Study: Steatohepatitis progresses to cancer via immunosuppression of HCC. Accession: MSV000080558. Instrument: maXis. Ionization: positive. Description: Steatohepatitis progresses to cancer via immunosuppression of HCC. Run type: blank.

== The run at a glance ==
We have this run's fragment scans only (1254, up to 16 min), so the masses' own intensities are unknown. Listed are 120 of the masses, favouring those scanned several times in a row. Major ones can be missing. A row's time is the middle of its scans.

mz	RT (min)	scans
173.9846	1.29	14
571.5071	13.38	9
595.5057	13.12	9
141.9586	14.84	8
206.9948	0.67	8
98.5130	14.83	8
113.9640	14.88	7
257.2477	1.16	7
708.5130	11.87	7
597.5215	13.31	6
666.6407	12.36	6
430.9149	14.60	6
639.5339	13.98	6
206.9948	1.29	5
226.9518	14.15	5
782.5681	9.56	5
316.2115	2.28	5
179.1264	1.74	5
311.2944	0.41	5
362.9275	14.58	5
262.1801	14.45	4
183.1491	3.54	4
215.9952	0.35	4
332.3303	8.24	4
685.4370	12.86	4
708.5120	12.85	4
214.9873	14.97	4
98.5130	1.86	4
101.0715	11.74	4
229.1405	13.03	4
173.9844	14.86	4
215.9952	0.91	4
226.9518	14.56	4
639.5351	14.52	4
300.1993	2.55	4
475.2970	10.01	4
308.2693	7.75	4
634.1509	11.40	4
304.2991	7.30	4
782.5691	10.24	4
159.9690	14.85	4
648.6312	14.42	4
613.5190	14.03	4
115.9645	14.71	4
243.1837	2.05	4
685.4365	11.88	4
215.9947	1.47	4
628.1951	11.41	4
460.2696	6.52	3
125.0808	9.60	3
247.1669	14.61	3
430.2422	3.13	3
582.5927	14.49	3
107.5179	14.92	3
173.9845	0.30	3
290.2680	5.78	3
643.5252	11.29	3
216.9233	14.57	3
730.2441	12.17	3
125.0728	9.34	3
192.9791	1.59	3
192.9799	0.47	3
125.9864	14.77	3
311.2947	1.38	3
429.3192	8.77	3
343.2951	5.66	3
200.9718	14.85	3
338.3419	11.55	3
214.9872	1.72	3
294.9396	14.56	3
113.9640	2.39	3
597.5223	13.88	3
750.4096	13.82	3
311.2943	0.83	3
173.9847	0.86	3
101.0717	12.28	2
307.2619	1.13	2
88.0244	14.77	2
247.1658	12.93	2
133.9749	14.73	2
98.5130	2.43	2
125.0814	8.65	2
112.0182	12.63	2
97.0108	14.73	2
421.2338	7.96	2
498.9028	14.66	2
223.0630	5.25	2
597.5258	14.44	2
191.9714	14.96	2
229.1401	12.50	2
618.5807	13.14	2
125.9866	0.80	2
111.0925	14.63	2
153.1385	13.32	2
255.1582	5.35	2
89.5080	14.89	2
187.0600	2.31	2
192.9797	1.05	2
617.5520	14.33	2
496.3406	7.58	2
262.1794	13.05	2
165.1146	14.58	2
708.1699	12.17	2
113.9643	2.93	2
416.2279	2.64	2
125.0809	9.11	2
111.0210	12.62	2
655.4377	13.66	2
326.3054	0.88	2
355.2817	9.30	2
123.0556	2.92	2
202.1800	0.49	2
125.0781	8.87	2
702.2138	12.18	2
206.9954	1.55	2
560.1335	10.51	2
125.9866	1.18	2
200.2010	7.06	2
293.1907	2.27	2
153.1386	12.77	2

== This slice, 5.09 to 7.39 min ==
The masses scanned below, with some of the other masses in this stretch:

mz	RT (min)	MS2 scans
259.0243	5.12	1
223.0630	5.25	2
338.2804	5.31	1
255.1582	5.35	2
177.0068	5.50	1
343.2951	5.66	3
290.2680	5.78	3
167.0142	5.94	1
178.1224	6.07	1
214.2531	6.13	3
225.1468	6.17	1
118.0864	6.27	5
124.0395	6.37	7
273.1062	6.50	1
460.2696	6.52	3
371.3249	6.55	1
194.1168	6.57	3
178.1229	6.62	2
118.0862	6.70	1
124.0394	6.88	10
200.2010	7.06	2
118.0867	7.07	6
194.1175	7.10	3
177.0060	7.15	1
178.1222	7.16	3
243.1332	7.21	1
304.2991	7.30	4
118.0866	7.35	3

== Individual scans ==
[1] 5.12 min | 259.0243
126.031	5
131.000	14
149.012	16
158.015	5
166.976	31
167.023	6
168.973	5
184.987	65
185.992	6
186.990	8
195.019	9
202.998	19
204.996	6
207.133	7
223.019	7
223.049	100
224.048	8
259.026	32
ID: Likely iron adduct ion: FeC9H15O5+. This scan alone may not settle the call. Confidence 0.61.

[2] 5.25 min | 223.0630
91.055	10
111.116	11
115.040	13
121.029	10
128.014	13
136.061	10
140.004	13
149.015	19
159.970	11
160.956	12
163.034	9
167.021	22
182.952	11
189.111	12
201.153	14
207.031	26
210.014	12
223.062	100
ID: No formula scored well. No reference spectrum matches.

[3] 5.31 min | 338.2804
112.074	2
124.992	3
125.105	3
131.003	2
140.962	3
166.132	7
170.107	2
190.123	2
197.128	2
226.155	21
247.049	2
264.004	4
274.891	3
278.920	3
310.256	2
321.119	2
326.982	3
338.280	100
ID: No formula scored well. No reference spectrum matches.

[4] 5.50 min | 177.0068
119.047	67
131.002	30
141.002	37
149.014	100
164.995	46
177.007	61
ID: Reads as metal adduct ion. This scan alone may not settle the call. Confidence 0.85.

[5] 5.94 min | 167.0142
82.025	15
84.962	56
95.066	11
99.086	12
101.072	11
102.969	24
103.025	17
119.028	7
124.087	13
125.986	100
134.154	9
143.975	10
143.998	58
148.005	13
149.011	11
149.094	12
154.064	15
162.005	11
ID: Likely manganese adduct ion: MnC6H10NO+. Confidence 0.63.

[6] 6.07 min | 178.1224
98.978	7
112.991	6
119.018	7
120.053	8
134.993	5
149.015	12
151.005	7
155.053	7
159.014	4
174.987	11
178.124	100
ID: Ion formula C11H16NO+; adduct and structure open. This scan alone may not settle the call.

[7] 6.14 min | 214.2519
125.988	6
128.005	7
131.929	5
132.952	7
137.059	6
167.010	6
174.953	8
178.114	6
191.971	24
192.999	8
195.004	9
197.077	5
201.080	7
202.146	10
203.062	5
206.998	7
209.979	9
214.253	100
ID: Tentative composition C14H32N+. This scan alone may not settle the call.

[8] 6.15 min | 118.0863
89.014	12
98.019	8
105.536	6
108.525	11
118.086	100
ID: Tentative composition C5H12NO2+. This scan alone may not settle the call.

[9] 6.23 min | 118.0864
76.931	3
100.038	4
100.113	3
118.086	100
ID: Tentative composition C5H12NO2+.

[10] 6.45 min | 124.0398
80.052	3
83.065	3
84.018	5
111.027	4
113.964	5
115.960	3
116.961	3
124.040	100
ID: Ion formula C6H6NO2+; adduct and structure open. This scan alone may not settle the call.

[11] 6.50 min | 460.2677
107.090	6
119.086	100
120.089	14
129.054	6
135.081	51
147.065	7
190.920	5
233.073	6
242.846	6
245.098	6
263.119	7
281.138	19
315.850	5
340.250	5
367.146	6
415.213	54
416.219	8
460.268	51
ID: Precursor loses C2H7N to 415.213. No formula scored well. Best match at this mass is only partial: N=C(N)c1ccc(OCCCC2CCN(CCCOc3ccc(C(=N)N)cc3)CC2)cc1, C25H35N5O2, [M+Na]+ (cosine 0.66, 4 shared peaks).

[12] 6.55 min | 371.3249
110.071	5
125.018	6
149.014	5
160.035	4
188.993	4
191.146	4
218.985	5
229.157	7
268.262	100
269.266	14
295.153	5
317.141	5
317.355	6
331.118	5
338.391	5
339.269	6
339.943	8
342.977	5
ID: Ion formula C21H43N2O3+; adduct and structure open. This scan alone may not settle the call. Confidence 0.93.
Fragment ions:
- 268.262 C17H34NO+ loss of C4H9NO2

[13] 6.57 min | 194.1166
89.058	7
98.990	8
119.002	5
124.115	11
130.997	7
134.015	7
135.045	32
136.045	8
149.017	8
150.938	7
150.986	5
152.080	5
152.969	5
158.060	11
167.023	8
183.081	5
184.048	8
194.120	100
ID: Tentative composition C11H16NO2+. This scan alone may not settle the call.

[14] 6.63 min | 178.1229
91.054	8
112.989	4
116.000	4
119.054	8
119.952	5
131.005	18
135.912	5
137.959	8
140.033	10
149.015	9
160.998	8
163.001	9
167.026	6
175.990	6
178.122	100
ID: Ion formula C11H16NO+; adduct and structure open. This scan alone may not settle the call.

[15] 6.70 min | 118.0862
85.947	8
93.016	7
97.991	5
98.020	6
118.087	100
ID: Tentative composition C5H12NO2+.

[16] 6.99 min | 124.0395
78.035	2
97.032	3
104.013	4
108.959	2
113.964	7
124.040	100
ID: Tentative composition C6H6NO2+. This scan alone may not settle the call.

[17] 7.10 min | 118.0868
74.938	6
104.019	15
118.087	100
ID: Tentative composition C5H12NO2+.

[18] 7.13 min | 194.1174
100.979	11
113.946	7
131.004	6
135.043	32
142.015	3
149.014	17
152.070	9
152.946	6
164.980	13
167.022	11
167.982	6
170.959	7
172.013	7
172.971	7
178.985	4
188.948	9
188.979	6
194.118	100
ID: Tentative composition C11H16NO2+.

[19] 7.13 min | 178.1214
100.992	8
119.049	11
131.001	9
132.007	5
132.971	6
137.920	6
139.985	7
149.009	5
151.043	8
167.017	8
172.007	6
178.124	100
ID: Ion formula C11H16NO+; adduct and structure open. This scan alone may not settle the call.

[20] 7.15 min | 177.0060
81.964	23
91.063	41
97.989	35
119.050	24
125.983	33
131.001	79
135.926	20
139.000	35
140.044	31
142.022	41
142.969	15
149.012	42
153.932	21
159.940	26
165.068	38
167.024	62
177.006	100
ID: Precursor loses CO to 149.012, CH2O2 to 131.001. No formula scored well. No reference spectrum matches.

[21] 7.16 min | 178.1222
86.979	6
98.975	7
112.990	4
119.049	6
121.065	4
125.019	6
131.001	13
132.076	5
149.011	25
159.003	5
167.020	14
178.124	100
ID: Ion formula C11H16NO+; adduct and structure open. This scan alone may not settle the call.

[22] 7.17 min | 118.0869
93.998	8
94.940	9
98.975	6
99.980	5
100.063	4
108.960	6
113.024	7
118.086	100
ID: Tentative composition C5H12NO2+.

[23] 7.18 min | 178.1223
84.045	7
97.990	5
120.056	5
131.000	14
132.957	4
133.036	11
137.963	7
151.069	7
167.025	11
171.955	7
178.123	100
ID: Tentative composition C11H16NO+. This scan alone may not settle the call.

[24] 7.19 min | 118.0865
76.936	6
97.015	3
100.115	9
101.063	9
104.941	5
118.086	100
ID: Tentative composition C5H12NO2+.

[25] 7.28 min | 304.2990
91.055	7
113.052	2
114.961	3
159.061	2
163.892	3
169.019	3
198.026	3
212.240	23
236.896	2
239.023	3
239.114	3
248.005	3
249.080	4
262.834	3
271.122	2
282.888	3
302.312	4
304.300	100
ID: Tentative composition C21H38N+.

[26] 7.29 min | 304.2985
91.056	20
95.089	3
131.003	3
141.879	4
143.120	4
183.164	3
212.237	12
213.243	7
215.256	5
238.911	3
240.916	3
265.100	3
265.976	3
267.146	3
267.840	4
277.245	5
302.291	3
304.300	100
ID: Tentative composition C21H38N+.

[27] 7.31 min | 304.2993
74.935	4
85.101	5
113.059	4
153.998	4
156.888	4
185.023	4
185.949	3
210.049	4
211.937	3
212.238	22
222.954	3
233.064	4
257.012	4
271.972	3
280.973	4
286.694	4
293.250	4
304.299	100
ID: Tentatively Benzododecinium, CCCCCCCCCCCC[N+](C)(C)Cc1ccccc1 or a related isomer (C21H38N, [M]+).

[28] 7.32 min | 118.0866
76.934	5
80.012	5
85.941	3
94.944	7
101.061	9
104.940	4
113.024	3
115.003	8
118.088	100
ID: Tentative composition C5H12NO2+.

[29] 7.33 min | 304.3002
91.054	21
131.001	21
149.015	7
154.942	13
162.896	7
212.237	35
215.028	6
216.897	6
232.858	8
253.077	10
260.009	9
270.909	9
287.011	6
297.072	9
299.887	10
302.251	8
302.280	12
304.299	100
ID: Tentative composition C21H38N+.

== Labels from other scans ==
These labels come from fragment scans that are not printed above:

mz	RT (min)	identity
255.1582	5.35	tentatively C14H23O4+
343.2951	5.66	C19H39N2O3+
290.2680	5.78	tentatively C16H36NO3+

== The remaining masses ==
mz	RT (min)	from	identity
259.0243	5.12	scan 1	probably an iron adduct ion
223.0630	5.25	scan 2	unassigned
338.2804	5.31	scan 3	unassigned
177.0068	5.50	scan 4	probably a metal adduct ion
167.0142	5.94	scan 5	probably a manganese adduct ion
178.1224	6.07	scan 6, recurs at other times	probably C11H16NO+ (perhaps background, or a peak's tail)
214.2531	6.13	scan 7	tentatively C14H32N+
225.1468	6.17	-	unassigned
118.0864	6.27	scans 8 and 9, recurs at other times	tentatively C5H12NO2+ (perhaps background, or a peak's tail)
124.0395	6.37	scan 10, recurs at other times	probably C6H6NO2+ (perhaps background, or a peak's tail)
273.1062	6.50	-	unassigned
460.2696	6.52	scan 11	unassigned
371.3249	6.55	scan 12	probably C21H43N2O3+
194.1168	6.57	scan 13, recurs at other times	tentatively C11H16NO2+ (perhaps background, or a peak's tail)
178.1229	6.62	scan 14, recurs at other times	probably C11H16NO+ (perhaps background, or a peak's tail)
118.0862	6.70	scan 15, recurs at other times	tentatively C5H12NO2+ (perhaps background, or a peak's tail)
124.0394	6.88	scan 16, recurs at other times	tentatively C6H6NO2+ (perhaps background, or a peak's tail)
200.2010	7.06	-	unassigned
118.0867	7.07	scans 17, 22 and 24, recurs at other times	tentatively C5H12NO2+ (perhaps background, or a peak's tail)
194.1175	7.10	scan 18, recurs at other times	tentatively C11H16NO2+ (perhaps background, or a peak's tail)
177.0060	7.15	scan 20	unassigned
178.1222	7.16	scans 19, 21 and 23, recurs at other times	probably C11H16NO+ (perhaps background, or a peak's tail)
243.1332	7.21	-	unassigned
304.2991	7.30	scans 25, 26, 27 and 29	tentatively Benzododecinium or an isomer, C21H38N [M]+, usually a lab contaminant
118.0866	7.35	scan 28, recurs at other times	tentatively C5H12NO2+ (perhaps background, or a peak's tail)